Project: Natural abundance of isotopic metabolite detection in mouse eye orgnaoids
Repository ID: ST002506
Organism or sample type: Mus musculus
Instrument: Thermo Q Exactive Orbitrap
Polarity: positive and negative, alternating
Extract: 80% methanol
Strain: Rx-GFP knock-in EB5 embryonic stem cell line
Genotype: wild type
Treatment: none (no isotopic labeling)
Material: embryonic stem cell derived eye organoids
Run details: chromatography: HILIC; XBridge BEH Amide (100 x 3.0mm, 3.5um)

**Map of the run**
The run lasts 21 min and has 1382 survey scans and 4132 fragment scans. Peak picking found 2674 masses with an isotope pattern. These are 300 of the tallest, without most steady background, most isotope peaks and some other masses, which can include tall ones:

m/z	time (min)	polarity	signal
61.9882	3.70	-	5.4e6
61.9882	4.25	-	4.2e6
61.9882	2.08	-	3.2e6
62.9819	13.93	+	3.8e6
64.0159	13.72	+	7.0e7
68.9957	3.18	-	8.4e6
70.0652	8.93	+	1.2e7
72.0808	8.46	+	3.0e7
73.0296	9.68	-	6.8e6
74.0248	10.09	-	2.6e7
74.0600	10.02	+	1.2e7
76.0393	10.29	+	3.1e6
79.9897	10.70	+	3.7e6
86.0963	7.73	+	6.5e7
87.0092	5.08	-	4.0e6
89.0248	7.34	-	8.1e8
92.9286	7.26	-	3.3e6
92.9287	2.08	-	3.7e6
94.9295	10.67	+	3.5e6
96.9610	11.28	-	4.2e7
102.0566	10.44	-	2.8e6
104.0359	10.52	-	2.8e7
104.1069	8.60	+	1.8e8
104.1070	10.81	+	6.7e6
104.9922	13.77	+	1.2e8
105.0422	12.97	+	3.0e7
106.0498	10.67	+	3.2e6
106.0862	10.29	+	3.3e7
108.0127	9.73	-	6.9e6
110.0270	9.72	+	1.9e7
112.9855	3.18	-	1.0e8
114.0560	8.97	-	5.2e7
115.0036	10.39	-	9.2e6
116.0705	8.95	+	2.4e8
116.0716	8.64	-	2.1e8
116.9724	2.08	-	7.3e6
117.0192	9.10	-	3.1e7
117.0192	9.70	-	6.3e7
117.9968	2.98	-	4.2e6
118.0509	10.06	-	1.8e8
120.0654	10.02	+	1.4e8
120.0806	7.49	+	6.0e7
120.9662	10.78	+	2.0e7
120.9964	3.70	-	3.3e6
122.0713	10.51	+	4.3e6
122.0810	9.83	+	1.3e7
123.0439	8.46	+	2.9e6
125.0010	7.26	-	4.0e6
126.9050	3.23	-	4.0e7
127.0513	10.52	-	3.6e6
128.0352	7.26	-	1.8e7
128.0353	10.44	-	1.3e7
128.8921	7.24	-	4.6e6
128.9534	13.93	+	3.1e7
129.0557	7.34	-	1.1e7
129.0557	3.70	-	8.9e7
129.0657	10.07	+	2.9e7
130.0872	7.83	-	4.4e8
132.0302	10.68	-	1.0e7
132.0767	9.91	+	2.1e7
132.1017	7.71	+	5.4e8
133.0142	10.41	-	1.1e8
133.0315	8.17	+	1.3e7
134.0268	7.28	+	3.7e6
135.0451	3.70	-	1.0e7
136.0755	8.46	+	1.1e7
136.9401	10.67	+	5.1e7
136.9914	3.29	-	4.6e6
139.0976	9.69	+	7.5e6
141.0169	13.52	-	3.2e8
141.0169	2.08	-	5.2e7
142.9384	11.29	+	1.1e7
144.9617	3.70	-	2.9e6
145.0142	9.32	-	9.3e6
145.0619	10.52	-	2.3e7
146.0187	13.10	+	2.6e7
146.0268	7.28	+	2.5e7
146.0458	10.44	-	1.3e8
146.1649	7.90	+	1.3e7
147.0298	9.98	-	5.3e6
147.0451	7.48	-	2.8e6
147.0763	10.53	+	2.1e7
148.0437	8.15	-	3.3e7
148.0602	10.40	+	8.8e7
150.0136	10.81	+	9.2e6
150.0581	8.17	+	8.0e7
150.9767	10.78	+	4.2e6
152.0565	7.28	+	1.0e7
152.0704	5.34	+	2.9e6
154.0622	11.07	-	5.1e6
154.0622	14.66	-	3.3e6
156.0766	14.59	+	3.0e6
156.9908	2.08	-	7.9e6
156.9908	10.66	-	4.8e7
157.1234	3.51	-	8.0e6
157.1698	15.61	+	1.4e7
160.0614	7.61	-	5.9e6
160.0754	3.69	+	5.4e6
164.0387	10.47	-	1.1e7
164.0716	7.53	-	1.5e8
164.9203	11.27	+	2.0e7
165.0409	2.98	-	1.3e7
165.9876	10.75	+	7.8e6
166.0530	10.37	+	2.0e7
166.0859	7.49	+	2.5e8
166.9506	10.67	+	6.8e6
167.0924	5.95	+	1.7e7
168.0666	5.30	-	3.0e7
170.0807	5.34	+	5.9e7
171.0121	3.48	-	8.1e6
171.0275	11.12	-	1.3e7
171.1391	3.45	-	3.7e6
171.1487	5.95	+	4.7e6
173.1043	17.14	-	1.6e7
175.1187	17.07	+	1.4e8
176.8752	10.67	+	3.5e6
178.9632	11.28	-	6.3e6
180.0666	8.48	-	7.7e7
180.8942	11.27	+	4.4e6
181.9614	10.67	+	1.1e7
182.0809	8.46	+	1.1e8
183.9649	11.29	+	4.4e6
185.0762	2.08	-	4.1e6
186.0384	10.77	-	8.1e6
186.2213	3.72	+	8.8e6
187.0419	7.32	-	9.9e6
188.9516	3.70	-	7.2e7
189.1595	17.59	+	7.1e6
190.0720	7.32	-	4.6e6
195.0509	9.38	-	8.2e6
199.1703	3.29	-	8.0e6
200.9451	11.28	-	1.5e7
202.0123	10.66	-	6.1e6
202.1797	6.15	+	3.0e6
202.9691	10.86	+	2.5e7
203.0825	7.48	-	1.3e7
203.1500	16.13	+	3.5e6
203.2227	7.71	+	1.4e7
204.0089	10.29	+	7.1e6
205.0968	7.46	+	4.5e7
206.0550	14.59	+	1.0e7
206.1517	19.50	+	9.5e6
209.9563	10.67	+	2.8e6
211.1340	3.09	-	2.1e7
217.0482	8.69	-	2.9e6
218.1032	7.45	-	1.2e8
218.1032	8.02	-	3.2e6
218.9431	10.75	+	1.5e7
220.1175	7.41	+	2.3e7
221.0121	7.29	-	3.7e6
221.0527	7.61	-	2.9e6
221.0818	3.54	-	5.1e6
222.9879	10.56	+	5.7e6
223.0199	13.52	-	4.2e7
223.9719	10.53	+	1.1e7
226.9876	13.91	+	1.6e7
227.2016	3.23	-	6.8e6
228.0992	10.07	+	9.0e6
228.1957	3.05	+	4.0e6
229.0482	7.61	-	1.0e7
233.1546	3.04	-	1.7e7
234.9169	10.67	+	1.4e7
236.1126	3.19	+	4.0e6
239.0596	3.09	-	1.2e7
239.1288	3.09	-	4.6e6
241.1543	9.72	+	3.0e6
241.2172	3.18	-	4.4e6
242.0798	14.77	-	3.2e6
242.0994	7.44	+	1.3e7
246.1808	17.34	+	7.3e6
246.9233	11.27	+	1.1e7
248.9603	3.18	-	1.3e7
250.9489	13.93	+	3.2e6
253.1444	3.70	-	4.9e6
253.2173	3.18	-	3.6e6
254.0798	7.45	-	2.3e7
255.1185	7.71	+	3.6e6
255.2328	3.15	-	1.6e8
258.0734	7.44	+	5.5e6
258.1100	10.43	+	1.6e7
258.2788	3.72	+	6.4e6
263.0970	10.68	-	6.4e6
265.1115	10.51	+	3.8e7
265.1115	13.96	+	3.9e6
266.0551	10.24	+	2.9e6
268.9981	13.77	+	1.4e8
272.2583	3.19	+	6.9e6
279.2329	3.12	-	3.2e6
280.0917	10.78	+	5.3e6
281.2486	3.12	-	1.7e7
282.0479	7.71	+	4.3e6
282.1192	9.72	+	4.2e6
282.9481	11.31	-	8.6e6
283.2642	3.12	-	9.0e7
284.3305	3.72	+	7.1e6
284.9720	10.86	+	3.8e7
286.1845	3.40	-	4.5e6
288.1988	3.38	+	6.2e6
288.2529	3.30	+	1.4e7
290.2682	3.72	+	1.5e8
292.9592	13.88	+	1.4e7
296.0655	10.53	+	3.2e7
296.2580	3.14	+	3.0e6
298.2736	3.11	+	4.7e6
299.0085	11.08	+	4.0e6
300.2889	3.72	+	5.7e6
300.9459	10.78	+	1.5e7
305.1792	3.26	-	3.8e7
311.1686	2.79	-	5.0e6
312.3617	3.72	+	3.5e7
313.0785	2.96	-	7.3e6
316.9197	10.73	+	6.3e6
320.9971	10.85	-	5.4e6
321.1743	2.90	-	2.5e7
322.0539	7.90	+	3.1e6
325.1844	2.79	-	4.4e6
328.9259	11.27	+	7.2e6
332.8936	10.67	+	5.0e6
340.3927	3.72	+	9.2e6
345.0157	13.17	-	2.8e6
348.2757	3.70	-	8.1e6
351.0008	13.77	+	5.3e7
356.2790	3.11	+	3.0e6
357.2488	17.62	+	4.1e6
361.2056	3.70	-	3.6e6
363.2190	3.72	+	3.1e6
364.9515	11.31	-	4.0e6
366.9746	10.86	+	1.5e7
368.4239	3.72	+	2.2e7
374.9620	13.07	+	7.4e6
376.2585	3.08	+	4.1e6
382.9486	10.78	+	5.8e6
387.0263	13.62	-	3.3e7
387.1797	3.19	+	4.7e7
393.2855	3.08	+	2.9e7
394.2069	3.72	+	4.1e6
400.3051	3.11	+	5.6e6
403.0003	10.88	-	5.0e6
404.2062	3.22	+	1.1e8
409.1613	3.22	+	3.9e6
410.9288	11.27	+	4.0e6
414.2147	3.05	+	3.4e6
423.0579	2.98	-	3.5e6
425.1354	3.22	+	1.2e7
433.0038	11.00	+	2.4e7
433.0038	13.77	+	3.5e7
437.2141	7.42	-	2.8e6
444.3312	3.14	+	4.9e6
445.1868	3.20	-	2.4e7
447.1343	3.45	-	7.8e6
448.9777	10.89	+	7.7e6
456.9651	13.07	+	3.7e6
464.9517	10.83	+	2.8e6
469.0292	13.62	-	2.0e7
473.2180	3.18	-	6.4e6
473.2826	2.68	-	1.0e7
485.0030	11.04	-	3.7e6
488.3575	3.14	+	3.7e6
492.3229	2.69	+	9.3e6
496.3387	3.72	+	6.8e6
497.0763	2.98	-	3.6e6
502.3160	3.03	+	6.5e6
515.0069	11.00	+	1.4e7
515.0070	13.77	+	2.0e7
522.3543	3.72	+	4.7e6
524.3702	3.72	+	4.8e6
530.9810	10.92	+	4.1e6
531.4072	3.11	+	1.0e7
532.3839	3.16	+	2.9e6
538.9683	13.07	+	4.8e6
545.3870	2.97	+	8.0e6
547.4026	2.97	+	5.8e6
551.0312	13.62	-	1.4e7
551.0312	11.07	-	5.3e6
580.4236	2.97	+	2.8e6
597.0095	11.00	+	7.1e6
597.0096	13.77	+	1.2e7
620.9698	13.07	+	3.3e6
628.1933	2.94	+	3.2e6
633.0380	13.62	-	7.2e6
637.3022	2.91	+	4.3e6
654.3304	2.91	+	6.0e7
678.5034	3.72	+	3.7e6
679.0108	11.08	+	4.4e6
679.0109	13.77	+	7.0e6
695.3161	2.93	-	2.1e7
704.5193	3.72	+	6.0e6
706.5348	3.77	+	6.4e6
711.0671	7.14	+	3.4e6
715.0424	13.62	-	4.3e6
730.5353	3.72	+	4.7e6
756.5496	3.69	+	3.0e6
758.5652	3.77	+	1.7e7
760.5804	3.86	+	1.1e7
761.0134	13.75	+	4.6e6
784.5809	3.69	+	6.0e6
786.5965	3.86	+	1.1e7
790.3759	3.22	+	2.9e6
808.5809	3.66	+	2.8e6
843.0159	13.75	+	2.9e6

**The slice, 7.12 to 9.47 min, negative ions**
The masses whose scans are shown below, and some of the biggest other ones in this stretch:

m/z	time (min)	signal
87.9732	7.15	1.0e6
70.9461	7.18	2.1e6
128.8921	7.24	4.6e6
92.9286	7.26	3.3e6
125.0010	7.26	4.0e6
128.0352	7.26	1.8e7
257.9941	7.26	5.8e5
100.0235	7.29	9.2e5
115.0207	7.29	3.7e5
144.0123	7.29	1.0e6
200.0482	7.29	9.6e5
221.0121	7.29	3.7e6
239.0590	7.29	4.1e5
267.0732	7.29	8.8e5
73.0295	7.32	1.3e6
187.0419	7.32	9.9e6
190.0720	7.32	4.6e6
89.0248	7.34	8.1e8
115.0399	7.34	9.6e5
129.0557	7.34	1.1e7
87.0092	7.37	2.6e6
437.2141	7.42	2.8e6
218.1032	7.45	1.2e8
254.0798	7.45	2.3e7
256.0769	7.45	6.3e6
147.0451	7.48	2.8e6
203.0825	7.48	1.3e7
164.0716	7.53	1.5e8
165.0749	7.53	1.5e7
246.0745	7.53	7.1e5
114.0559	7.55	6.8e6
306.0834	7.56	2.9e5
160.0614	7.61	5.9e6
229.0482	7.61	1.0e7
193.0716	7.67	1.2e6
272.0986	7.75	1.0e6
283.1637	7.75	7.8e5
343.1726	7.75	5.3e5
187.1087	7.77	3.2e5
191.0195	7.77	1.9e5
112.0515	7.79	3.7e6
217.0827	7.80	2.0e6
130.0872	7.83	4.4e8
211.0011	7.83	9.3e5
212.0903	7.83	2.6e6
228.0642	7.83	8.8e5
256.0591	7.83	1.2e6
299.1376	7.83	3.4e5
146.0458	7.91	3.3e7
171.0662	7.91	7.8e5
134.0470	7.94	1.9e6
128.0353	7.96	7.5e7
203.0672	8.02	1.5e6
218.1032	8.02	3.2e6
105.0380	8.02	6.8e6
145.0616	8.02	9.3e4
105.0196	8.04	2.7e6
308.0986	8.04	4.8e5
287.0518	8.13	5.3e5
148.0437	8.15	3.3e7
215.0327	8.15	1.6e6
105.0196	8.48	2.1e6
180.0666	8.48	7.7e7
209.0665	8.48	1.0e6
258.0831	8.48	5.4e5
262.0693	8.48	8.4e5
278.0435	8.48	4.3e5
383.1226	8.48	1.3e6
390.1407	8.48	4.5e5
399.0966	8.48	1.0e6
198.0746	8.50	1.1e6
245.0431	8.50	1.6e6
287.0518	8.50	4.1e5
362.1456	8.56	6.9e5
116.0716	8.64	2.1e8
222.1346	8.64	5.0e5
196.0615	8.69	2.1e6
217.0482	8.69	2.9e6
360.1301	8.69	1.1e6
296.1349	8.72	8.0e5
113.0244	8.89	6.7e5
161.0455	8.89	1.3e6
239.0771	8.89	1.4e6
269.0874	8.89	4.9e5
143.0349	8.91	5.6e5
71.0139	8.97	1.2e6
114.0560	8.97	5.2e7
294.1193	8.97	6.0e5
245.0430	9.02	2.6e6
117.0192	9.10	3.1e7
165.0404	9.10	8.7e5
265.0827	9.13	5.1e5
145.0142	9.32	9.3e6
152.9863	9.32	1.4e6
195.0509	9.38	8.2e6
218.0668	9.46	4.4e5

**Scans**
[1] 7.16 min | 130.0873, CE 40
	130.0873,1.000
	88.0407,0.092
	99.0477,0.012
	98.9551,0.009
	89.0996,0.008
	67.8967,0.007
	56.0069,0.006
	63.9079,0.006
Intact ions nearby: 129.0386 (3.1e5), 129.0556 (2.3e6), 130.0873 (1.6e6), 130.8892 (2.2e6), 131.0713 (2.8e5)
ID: Composition C6H12NO2-; not identified further. Estimated probability 0.96.
Fragment ions: 88.0407 = C3H6NO2- (loss of C3H6); 130.0873 = C6H12NO2- precursor

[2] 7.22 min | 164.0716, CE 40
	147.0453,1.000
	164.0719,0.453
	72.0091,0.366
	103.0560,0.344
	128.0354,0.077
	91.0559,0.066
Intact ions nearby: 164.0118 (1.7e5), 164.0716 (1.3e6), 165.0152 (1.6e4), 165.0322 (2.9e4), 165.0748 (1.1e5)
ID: Best structure, with high confidence: Phenylalanine, NC(Cc1ccccc1)C(=O)O (C9H11NO2, [M-H]-). Estimated probability 0.96. Likely class: Carboxylic acids and derivatives.
Fragment ions: 72.0091 = C2H2NO2- (loss of C7H8); 91.0559 = C7H7- (loss of C2H3NO2); 103.0560 = C8H7- (loss of CH3NO2); 147.0453 = C9H7O2- (loss of NH3); 164.0719 = C9H10NO2- precursor
Structure candidates for C9H11NO2 [M-H]-, most likely first: Phenylalanine, NC(Cc1ccccc1)C(=O)O 96%; something else 4%

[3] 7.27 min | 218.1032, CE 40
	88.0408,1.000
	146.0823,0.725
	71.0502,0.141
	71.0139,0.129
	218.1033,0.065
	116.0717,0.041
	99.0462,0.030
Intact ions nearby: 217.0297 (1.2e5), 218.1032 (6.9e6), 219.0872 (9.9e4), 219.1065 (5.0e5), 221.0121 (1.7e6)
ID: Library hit: pantothenic acid; C9H17NO5; [M-H]-; CC(C)(CO)C(O)C(=O)NCCC(=O)O. (Organic oxygen compounds > Organooxygen compounds).
Fragment ions: 71.0139 = C3H3O2-; 71.0502 = C4H7O-; 88.0408 = C3H6NO2-; 116.0717 = C5H10NO2-; 146.0823 = C6H12NO3- (loss of C3H4O2); 218.1033 = C9H16NO5- precursor

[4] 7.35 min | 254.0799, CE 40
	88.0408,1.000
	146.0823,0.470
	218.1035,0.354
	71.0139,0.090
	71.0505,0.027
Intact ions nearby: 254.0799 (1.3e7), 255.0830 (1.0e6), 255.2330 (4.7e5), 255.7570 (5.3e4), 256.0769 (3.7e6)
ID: Appears at about the same time as scan 3, and together they fit one molecule, C9H17NO5, as [M-H]- there and [M+Cl]- here. Best structure, with high confidence: pantothenic acid, CC(C)(CO)C(O)C(=O)NCCC(=O)O (C9H17NO5, [M+Cl]-). Estimated probability 0.97. Likely class: Organooxygen compounds.
Fragment ions: 71.0139 = C3H3O2-; 88.0408 = C3H6NO2-; 146.0823 = C6H12NO3-; 218.1035 = C9H16NO5- (loss of HCl)
Structure candidates for C9H17NO5 [M+Cl]-, most likely first: pantothenic acid, CC(C)(CO)C(O)C(=O)NCCC(=O)O 97%; something else 3%

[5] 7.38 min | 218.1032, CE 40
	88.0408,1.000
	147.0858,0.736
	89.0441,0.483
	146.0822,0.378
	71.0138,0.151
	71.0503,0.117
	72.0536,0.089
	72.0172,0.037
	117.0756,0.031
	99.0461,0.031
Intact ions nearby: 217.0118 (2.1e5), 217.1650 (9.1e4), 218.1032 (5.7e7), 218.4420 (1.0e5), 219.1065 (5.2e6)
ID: [M-H]- of C9H17NO5, probably pantothenic acid, CC(C)(CO)C(O)C(=O)NCCC(=O)O. Estimated probability 0.72. Likely class: Organooxygen compounds.
Fragment ions: 71.0138 = C3H3O2-; 71.0503 = C4H7O-; 88.0408 = C3H6NO2-; 146.0822 = C6H12NO3- (loss of C3H4O2)
Structure candidates for C9H17NO5 [M-H]-, most likely first: pantothenic acid, CC(C)(CO)C(O)C(=O)NCCC(=O)O 72%; CC(C)(CO)C(O)C(=O)OCCC(N)=O 6%; 3-[(2,5-dihydroxy-4-methylpentanoyl)amino]propanoic acid, CC(CO)CC(O)C(=O)NCCC(=O)O 3%; something else 19%

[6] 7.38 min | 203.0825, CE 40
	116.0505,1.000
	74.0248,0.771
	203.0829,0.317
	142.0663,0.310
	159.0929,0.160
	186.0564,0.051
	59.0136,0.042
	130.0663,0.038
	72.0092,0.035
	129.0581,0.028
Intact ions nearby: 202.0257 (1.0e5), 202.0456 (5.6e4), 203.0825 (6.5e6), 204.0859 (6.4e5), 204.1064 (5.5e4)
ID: [M-H]-, C11H12N2O2, NC(Cc1c[nH]c2ccccc12)C(=O)O, Tryptophan [level 2]. (Organoheterocyclic compounds / Indoles and derivatives).
Fragment ions: 72.0092 = C2H2NO2-; 74.0248 = C2H4NO2- glycinate; 116.0505 = C8H6N- (loss of C3H5NO2); 130.0663 = C9H8N- (loss of C2H3NO2); 142.0663 = C10H8N- (loss of CH3NO2); 159.0929 = C10H11N2- (loss of CO2); 186.0564 = C11H8NO2- (loss of NH3); 203.0829 = C11H11N2O2- precursor

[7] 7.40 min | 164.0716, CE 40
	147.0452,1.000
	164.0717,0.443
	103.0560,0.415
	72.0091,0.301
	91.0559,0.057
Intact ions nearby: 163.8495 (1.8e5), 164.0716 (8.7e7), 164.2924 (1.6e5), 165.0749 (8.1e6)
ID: Best structure, with high confidence: Phenylalanine, NC(Cc1ccccc1)C(=O)O (C9H11NO2, [M-H]-). Estimated probability 0.96. Likely class: Carboxylic acids and derivatives.
Fragment ions: 72.0091 = C2H2NO2- (loss of C7H8); 91.0559 = C7H7- (loss of C2H3NO2); 103.0560 = C8H7- (loss of CH3NO2); 147.0452 = C9H7O2- (loss of NH3); 164.0717 = C9H10NO2- precursor
Structure candidates for C9H11NO2 [M-H]-, most likely first: Phenylalanine, NC(Cc1ccccc1)C(=O)O 96%; something else 4%

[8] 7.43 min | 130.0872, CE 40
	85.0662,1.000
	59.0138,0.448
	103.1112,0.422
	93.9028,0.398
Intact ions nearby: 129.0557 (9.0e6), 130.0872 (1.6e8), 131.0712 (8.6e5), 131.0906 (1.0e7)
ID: Composition C6H12NO2-; not identified further. Estimated probability 0.99.
Fragment ions: 59.0138 = C2H3O2- (loss of C4H9N); 85.0662 = C5H9O- (loss of CH3NO)

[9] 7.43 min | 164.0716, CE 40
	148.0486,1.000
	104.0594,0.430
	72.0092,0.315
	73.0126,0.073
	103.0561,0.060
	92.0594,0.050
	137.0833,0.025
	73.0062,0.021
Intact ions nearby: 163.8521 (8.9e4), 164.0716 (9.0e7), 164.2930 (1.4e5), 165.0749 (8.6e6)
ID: Composition C9H10NO2-; not identified further. Some main peaks are unassigned, so the spectrum may be mixed.

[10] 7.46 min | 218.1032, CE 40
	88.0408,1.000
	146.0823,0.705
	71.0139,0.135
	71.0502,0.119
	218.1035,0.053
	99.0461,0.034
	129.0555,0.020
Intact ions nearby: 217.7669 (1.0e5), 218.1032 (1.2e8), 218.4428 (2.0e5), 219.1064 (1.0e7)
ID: [M-H]-, C9H17NO5, CC(C)(CO)C(O)C(=O)NCCC(=O)O, pantothenic acid [level 2]. Compound class: Organic oxygen compounds / Organooxygen compounds.
Fragment ions: 71.0139 = C3H3O2-; 71.0502 = C4H7O-; 88.0408 = C3H6NO2-; 129.0555 = C6H9O3- (loss of C3H7NO2); 146.0823 = C6H12NO3- (loss of C3H4O2); 218.1035 = C9H16NO5- precursor

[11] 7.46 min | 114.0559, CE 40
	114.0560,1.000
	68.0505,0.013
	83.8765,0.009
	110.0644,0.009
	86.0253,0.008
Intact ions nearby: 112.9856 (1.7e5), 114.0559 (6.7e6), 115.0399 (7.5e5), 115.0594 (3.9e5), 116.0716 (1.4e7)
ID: Composition C5H8NO2-; not identified further. Estimated probability 1.00.
Fragment ions: 68.0505 = C4H6N- (loss of CH2O2); 86.0253 = C3H4NO2- (loss of C2H4); 114.0560 = C5H8NO2- precursor

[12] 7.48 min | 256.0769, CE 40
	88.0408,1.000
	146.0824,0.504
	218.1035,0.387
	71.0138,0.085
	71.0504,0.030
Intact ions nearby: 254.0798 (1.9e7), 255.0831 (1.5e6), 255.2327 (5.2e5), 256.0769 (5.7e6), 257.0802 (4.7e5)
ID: [M+Cl]- of C9H17NO5, probably pantothenic acid, CC(C)(CO)C(O)C(=O)NCCC(=O)O. Estimated probability 0.86. Likely class: Organooxygen compounds. What was isolated is the M+2 isotope of that ion.

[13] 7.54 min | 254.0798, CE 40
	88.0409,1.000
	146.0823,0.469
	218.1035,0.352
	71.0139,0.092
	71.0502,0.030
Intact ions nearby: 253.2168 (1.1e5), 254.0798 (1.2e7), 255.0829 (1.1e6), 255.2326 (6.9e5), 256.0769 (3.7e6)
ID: This mass peaks at the same time as that of scan 3, and the two masses fit one molecule, C9H17NO5, as [M-H]- there and [M+Cl]- here. Best structure, with high confidence: pantothenic acid, CC(C)(CO)C(O)C(=O)NCCC(=O)O (C9H17NO5, [M+Cl]-). Estimated probability 0.97. Likely class: Organooxygen compounds.
Fragment ions: 71.0139 = C3H3O2-; 88.0409 = C3H6NO2-; 146.0823 = C6H12NO3-; 218.1035 = C9H16NO5- (loss of HCl)
Structure candidates for C9H17NO5 [M+Cl]-, most likely first: pantothenic acid, CC(C)(CO)C(O)C(=O)NCCC(=O)O 97%; something else 3%

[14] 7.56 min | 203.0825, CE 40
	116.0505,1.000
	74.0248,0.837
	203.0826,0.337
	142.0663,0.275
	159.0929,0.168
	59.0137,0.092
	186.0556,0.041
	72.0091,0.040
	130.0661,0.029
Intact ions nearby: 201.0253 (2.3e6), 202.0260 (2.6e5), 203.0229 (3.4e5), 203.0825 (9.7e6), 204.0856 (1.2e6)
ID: Level 2: Tryptophan | C11H12N2O2 | [M-H]- | NC(Cc1c[nH]c2ccccc12)C(=O)O. Belongs to Organoheterocyclic compounds / Indoles and derivatives.
Fragment ions: 72.0091 = C2H2NO2-; 74.0248 = C2H4NO2- glycinate; 116.0505 = C8H6N- (loss of C3H5NO2); 142.0663 = C10H8N- (loss of CH3NO2); 159.0929 = C10H11N2- (loss of CO2); 186.0556 = C11H8NO2- (loss of NH3); 203.0826 = C11H11N2O2- precursor

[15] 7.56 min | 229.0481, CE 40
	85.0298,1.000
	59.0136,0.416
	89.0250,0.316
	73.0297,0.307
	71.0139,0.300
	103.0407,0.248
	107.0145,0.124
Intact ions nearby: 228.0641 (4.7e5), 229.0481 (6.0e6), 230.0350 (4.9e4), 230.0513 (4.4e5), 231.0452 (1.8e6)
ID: C7H14ClO6-; most likely C7H14O6 as [M+Cl]-. No structure assigned. This ion alone may not settle the call. Estimated probability 0.85.
Fragment ions: 59.0136 = C2H3O2-; 71.0139 = C3H3O2-; 73.0297 = C3H5O2-; 85.0298 = C4H5O2-; 89.0250 = C3H5O3-; 103.0407 = C4H7O3-

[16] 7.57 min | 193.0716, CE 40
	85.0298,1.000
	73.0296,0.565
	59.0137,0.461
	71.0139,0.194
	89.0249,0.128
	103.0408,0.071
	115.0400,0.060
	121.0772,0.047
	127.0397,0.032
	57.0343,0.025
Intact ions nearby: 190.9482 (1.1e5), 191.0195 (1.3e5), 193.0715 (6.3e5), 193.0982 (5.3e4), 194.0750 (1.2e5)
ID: Elutes with scan 15, and together they fit one molecule, C7H14O6, as [M+Cl]- there and [M-H]- here. So this ion is probably C7H13O6-.
Fragment ions: 59.0137 = C2H3O2-; 71.0139 = C3H3O2-; 73.0296 = C3H5O2-; 85.0298 = C4H5O2-; 89.0249 = C3H5O3-; 103.0408 = C4H7O3- (loss of C3H6O3); 115.0400 = C5H7O3- (loss of C2H6O3)
Structure candidates for C7H14O6 [M-H]-, most likely first: 1,4,5,6,7-pentahydroxyheptan-3-one, O=C(CCO)C(O)C(O)C(O)CO 13%; 1-deoxy-d-altro-heptulose, CC(=O)C(O)C(O)C(O)C(O)CO 6%; something else 81%

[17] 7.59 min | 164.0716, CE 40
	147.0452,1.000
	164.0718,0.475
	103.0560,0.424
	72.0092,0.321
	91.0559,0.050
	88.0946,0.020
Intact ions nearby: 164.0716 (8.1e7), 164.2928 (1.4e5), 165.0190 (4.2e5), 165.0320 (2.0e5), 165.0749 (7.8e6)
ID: Best structure, with high confidence: Phenylalanine, NC(Cc1ccccc1)C(=O)O (C9H11NO2, [M-H]-). Estimated probability 0.96. Likely class: Carboxylic acids and derivatives.
Fragment ions: 72.0092 = C2H2NO2- (loss of C7H8); 91.0559 = C7H7- (loss of C2H3NO2); 103.0560 = C8H7- (loss of CH3NO2); 147.0452 = C9H7O2- (loss of NH3); 164.0718 = C9H10NO2- precursor
Structure candidates for C9H11NO2 [M-H]-, most likely first: Phenylalanine, NC(Cc1ccccc1)C(=O)O 96%; something else 4%

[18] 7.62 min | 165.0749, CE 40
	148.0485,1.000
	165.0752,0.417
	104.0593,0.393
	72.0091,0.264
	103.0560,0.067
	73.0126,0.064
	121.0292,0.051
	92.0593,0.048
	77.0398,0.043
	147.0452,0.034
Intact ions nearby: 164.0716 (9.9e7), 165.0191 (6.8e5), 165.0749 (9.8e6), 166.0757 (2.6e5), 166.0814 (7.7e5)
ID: Composition C9H10NO2-; not identified further. What was isolated is the M+1 isotope of that ion.

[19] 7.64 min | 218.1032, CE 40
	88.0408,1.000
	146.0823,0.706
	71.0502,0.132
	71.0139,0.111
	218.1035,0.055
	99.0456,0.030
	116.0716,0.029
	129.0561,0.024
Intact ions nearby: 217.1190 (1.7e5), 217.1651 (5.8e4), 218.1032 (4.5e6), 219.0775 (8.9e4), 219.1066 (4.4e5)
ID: Level 2: pantothenic acid | C9H17NO5 | [M-H]- | CC(C)(CO)C(O)C(=O)NCCC(=O)O. Belongs to Organic oxygen compounds / Organooxygen compounds.
Fragment ions: 71.0139 = C3H3O2-; 71.0502 = C4H7O-; 88.0408 = C3H6NO2-; 99.0456 = C5H7O2-; 116.0716 = C5H10NO2-; 129.0561 = C6H9O3- (loss of C3H7NO2); 146.0823 = C6H12NO3- (loss of C3H4O2); 218.1035 = C9H16NO5- precursor

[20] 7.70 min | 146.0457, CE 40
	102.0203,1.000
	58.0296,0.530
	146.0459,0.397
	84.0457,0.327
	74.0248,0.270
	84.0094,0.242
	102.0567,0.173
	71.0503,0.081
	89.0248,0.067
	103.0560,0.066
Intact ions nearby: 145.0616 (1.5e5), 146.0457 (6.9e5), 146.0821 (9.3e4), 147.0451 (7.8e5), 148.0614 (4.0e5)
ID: Composition C5H8NO4-; not identified further. Possibly formed in the source. Estimated probability 1.00.
Fragment ions: 58.0296 = C2H4NO- (loss of C3H4O3); 71.0503 = C4H7O- (loss of CHNO3); 74.0248 = C2H4NO2- (loss of C3H4O2); 84.0094 = C3H2NO2- (loss of C2H6O2); 84.0457 = C4H6NO- (loss of CH2O3); 89.0248 = C3H5O3- (loss of C2H3NO); 102.0203 = C3H4NO3- (loss of C2H4O); 102.0567 = C4H8NO2- (loss of CO2); 146.0459 = C5H8NO4- precursor

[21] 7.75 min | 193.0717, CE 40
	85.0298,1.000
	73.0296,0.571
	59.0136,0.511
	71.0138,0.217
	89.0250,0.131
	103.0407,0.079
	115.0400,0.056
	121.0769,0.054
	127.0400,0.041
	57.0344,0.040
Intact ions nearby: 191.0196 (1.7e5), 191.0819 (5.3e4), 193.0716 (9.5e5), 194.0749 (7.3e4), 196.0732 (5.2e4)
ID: Comes out with scan 15, and the two masses fit one molecule, C7H14O6, as [M+Cl]- there and [M-H]- here. So this ion is probably C7H13O6-.
Fragment ions: 57.0344 = C3H5O-; 59.0136 = C2H3O2-; 71.0138 = C3H3O2-; 73.0296 = C3H5O2-; 85.0298 = C4H5O2-; 89.0250 = C3H5O3-; 103.0407 = C4H7O3- (loss of C3H6O3); 115.0400 = C5H7O3- (loss of C2H6O3); 127.0400 = C6H7O3-
Structure candidates for C7H14O6 [M-H]-, most likely first: 1,4,5,6,7-pentahydroxyheptan-3-one, O=C(CCO)C(O)C(O)C(O)CO 13%; 1-deoxy-d-altro-heptulose, CC(=O)C(O)C(O)C(O)C(O)CO 6%; something else 81%

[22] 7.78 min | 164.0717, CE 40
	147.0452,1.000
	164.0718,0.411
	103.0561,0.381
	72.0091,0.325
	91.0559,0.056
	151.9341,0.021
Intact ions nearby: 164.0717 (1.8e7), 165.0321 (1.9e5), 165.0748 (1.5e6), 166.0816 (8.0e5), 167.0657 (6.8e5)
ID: Best structure, with high confidence: Phenylalanine, NC(Cc1ccccc1)C(=O)O (C9H11NO2, [M-H]-). Estimated probability 0.96. Likely class: Carboxylic acids and derivatives.
Fragment ions: 72.0091 = C2H2NO2- (loss of C7H8); 91.0559 = C7H7- (loss of C2H3NO2); 103.0561 = C8H7- (loss of CH3NO2); 147.0452 = C9H7O2- (loss of NH3); 164.0718 = C9H10NO2- precursor
Structure candidates for C9H11NO2 [M-H]-, most likely first: Phenylalanine, NC(Cc1ccccc1)C(=O)O 96%; something else 4%

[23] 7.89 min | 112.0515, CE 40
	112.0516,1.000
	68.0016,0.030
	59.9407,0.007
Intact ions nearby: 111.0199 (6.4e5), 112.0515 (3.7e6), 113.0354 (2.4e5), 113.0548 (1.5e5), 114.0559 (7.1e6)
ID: C4H6N3O-; most likely C4H7N3O as [M-H]-. No structure assigned. A better scan would help confirm this. Estimated probability 0.82.
Fragment ions: 68.0016 = C2N2O-•; 112.0516 = C4H6N3O- precursor

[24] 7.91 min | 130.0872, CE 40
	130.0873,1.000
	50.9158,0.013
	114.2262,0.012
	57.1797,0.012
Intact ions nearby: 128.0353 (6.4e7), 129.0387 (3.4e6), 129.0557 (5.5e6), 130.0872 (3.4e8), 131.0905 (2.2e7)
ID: Composition C6H12NO2-; not identified further. A better scan would help confirm this.

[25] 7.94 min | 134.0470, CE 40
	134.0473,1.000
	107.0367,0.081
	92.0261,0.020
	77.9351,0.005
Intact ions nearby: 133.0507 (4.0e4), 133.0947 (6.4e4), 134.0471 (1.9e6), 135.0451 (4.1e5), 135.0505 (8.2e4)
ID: Composition C5H4N5-; not identified further. Estimated probability 1.00.
Fragment ions: 92.0261 = C4H2N3- (loss of CH2N2); 107.0367 = C4H3N4- (loss of HCN); 134.0473 = C5H4N5- precursor

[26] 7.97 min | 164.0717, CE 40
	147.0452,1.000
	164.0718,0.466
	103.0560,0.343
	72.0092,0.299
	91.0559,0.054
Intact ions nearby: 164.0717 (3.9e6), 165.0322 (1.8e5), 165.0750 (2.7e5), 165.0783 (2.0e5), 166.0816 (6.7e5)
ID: Best structure, with high confidence: Phenylalanine, NC(Cc1ccccc1)C(=O)O (C9H11NO2, [M-H]-). Estimated probability 0.96. Likely class: Carboxylic acids and derivatives.
Fragment ions: 72.0092 = C2H2NO2- (loss of C7H8); 91.0559 = C7H7- (loss of C2H3NO2); 103.0560 = C8H7- (loss of CH3NO2); 147.0452 = C9H7O2- (loss of NH3); 164.0718 = C9H10NO2- precursor
Structure candidates for C9H11NO2 [M-H]-, most likely first: Phenylalanine, NC(Cc1ccccc1)C(=O)O 96%; something else 4%

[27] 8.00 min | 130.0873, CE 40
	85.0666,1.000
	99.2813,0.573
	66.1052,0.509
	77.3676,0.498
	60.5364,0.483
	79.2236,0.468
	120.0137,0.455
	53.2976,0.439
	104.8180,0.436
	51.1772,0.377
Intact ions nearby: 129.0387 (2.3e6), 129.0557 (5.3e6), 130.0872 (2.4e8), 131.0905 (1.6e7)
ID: Composition C6H12NO2-; not identified further. A better scan would help confirm this. Some main peaks are unassigned, so the spectrum may be mixed.

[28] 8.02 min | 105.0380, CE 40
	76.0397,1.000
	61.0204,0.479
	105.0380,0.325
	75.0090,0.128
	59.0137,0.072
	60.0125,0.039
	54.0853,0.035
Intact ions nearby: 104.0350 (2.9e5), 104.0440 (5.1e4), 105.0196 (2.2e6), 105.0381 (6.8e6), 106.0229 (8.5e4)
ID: No confident formula. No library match.

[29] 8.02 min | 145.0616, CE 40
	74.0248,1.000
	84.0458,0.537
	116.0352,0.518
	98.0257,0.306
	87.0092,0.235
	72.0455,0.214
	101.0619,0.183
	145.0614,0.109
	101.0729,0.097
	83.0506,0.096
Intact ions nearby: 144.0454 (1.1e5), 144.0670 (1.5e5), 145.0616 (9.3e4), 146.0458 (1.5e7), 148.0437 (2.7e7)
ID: C5H9N2O3-; most likely C5H10N2O3 as [M-H]-. No structure assigned. Estimated probability 0.97. Likely class: Carboxylic acids and derivatives.
Fragment ions: 72.0455 = C3H6NO- (loss of C2H3NO2); 74.0248 = C2H4NO2- (loss of C3H5NO); 84.0458 = C4H6NO- (loss of CH3NO2); 87.0092 = C3H3O3- (loss of C2H6N2); 98.0257 = C4H4NO2- (loss of CH5NO); 101.0729 = C4H9N2O- (loss of CO2); 116.0352 = C4H6NO3- (loss of CH3N); 145.0614 = C5H9N2O3- precursor
Structure candidates for C5H10N2O3 [M-H]-, most likely first: beta-Ala-Gly, NCCC(=O)NCC(=O)O 8%; 2-acetamido-3-aminopropanoic acid, CC(=O)NC(CN)C(=O)O 5%; something else 87%

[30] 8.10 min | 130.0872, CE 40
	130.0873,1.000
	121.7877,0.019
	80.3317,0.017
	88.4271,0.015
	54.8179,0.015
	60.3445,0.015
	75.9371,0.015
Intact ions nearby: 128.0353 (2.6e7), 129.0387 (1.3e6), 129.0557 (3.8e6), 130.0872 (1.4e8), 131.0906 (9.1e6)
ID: Composition C6H12NO2-; not identified further. A better scan would help confirm this.

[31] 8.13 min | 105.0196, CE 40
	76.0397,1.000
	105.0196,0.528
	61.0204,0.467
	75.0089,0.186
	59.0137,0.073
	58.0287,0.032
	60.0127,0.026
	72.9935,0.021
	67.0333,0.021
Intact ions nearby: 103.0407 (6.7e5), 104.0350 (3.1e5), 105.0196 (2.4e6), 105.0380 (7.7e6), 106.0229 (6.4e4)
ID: Fragments with one fitting formula: 75.0089 C2H3O3-, 59.0137 C2H3O2-. No confident formula. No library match. The spectrum may be mixed.

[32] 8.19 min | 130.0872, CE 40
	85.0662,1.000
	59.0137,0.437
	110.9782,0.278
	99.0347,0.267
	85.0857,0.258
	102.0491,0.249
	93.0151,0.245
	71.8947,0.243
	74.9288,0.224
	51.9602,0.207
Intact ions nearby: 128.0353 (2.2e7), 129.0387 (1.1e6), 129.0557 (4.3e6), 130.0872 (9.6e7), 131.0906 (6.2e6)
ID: Composition C6H12NO2-; not identified further. Some main peaks are unassigned, so the spectrum may be mixed.

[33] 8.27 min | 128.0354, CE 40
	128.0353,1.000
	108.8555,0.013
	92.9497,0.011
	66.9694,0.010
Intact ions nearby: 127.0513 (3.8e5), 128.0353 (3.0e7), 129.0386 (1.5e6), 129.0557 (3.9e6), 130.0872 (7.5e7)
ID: Best ion formula, uncertain: C5H6NO3-.

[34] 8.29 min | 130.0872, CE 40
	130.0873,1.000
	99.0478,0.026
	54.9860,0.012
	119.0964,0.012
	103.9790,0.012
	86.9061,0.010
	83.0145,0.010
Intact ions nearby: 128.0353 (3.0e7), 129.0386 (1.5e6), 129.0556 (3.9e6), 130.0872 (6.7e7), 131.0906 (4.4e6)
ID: Best ion formula, uncertain: C6H12NO2-.

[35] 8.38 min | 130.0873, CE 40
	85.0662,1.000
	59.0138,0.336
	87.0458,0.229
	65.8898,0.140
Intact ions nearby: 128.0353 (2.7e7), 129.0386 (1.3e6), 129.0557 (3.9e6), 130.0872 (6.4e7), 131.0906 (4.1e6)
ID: Composition C6H12NO2-; not identified further. Estimated probability 1.00.
Fragment ions: 59.0138 = C2H3O2- (loss of C4H9N); 85.0662 = C5H9O- (loss of CH3NO); 87.0458 = C4H7O2- (loss of C2H5N)

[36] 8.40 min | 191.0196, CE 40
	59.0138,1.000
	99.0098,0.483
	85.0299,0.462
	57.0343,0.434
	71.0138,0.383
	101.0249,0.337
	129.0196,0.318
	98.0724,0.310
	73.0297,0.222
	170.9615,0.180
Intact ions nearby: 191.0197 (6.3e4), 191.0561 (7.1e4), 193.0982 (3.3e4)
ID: C6H7O7-; most likely C6H8O7 as [M-H]-. No structure assigned. Estimated probability 0.99.
Fragment ions: 57.0343 = C3H5O-; 59.0138 = C2H3O2-; 71.0138 = C3H3O2-; 73.0297 = C3H5O2-; 85.0299 = C4H5O2-; 101.0249 = C4H5O3- (loss of C2H2O4); 129.0196 = C5H5O4- (loss of CH2O3)
Structure candidates for C6H8O7 [M-H]-, most likely first: O=C(O)C(=O)C(=O)C(O)C(O)CO 22%; Glucaro-1,4-lactone, O=C1OC(C(O)C(=O)O)C(O)C1O 13%; 5-[(1S)-1,2-dihydroxyethyl]-3,4,5-trihydroxyfuran-2-one, O=C1OC(O)(C(O)CO)C(O)=C1O 8%; O=C(O)C1(O)C(=O)OC(CO)C1O 7%; Citric acid, O=C(O)CC(O)(CC(=O)O)C(=O)O 6%; something else 44%

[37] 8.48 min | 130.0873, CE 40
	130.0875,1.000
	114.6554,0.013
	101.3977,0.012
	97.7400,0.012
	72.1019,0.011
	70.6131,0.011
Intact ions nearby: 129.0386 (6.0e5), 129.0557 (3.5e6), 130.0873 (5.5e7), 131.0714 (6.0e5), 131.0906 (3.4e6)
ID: Composition C6H12NO2-; not identified further. A better scan would help confirm this.

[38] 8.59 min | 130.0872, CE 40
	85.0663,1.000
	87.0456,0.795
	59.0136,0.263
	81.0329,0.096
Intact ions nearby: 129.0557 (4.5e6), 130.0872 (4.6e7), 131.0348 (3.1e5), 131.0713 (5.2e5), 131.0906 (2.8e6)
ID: Composition C6H12NO2-; not identified further. Estimated probability 0.99.
Fragment ions: 59.0136 = C2H3O2- (loss of C4H9N); 85.0663 = C5H9O- (loss of CH3NO); 87.0456 = C4H7O2- (loss of C2H5N)

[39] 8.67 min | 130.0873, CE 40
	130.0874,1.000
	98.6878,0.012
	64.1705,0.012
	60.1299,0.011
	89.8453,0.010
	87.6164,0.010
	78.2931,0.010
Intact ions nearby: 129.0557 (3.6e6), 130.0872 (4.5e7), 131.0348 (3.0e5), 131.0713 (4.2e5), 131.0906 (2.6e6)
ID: Composition C6H12NO2-; not identified further. A better scan would help confirm this.

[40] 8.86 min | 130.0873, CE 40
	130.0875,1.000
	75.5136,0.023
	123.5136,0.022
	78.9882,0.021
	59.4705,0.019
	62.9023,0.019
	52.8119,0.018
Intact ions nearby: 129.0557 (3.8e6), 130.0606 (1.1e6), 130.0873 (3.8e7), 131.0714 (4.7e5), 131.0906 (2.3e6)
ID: Best ion formula, uncertain: C6H12NO2-. A better scan would help confirm this.

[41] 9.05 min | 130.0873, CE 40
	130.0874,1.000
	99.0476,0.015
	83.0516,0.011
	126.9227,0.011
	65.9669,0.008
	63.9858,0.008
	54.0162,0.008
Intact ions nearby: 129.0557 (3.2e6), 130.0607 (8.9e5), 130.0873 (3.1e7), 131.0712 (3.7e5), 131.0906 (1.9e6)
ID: Best ion formula, uncertain: C6H12NO2-.

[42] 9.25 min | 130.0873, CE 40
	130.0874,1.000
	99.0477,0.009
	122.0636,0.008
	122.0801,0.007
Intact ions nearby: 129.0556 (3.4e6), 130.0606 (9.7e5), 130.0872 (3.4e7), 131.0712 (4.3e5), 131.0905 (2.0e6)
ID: Composition C6H12NO2-; not identified further.

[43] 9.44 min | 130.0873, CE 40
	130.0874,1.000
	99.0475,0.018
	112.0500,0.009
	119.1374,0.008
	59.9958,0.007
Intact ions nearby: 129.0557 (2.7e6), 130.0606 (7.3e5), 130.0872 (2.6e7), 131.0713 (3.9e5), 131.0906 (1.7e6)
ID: Composition C6H12NO2-; not identified further.

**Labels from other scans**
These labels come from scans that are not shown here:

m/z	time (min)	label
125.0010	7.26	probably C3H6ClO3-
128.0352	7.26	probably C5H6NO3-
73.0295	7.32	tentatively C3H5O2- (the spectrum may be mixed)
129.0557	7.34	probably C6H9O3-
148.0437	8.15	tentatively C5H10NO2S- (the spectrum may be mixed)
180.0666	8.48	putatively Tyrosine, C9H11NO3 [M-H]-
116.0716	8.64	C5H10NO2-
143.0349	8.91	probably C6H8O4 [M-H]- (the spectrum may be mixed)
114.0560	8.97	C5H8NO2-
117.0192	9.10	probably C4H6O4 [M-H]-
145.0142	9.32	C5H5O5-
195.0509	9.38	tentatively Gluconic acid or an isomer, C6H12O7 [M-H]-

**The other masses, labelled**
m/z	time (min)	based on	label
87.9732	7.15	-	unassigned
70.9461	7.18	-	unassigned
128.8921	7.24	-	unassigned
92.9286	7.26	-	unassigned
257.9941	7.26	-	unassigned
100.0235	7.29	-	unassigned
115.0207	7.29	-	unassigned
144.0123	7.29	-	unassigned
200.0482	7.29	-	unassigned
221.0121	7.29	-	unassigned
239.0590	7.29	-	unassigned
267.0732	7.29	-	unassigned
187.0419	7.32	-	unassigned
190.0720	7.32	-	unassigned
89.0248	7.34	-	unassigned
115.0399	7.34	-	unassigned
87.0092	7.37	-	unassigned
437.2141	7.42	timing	probably [2M-H]- of the molecule that gives 218.1032 (putatively pantothenic acid)
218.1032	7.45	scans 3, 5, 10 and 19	putatively pantothenic acid, C9H17NO5 [M-H]-
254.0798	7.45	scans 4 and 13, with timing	probably [M+Cl]- of the molecule that gives 218.1032 (putatively pantothenic acid)
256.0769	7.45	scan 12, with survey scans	probably an isotope peak of 254.0798
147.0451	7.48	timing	probably an in-source fragment of the molecule that gives 164.0716 (Phenylalanine)
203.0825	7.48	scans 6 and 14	putatively Tryptophan, C11H12N2O2 [M-H]-
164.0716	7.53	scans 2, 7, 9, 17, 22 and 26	Phenylalanine, C9H11NO2 [M-H]-
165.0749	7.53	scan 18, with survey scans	probably an isotope peak of 164.0716
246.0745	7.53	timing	probably [M-H+CH3COONa]- of the molecule that gives 164.0716 (Phenylalanine)
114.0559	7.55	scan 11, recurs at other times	C5H8NO2- (perhaps background, or a peak's tail)
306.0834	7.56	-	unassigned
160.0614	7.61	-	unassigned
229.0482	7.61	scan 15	probably C7H14O6 [M+Cl]-
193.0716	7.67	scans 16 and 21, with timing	probably [M-H]- of the molecule that gives 229.0482 (C7H14O6)
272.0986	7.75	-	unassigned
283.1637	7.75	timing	probably [2M+Na-2H]- of the molecule that gives 130.0872 (C6H13NO2)
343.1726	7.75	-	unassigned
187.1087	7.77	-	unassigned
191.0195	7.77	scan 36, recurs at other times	probably C6H8O7 [M-H]- (perhaps background, or a peak's tail)
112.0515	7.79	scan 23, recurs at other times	probably C4H7N3O [M-H]- (perhaps background, or a peak's tail)
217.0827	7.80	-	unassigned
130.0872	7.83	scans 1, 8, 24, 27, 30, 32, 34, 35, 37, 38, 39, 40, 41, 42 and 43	C6H12NO2-, which with 212.0903 and 283.1637 fits [M-H]- of C6H13NO2
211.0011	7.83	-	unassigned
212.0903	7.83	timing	probably [M-H+CH3COONa]- of the molecule that gives 130.0872 (C6H13NO2)
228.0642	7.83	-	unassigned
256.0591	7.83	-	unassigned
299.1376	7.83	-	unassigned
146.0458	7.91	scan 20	C5H8NO4-
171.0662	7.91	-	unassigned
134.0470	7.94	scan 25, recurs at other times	C5H4N5- (perhaps background, or a peak's tail)
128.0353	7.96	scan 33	tentatively C5H6NO3-
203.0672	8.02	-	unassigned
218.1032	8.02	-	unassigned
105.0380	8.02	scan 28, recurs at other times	unassigned (perhaps background, or a peak's tail)
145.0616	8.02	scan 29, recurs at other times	probably C5H10N2O3 [M-H]- (perhaps background, or a peak's tail)
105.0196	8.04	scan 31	unassigned
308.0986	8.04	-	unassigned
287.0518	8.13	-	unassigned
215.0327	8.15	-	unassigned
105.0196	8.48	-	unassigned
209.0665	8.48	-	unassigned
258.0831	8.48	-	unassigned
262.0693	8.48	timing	probably [M-H+CH3COONa]- of the molecule that gives 180.0666 (putatively Tyrosine)
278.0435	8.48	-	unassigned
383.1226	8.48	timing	probably [2M+Na-2H]- of the molecule that gives 180.0666 (putatively Tyrosine)
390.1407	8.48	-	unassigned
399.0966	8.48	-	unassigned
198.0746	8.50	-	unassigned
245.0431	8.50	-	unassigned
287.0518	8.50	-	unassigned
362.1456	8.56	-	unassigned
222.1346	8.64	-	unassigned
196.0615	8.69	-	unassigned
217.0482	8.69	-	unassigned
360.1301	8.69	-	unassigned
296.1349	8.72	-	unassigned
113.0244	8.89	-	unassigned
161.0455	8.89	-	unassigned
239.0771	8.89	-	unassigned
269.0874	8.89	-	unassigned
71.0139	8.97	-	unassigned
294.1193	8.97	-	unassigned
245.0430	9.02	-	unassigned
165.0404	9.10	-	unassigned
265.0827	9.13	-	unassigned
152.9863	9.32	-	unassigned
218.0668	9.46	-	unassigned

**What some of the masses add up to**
- At 7.45 min, 3 masses probably come from one molecule, putatively pantothenic acid (C9H17NO5): 218.1032 [M-H]-, 254.0798 [M+Cl]- and 437.2141 [2M-H]-.
- At 7.53 min, 3 masses probably come from one molecule, Phenylalanine (C9H11NO2): 164.0716 [M-H]-, 246.0745 [M-H+CH3COONa]- and 147.0451 fragment.
- At 7.61 min, 2 masses probably come from one molecule, C7H14O6: 229.0482 [M+Cl]- and 193.0716 [M-H]-.
- At 7.83 min, 3 masses probably come from one molecule, C6H13NO2: 130.0872 [M-H]-, 212.0903 [M-H+CH3COONa]- and 283.1637 [2M+Na-2H]-.
- At 8.48 min, 3 masses probably come from one molecule, putatively Tyrosine (C9H11NO3): 180.0666 [M-H]-, 262.0693 [M-H+CH3COONa]- and 383.1226 [2M+Na-2H]-.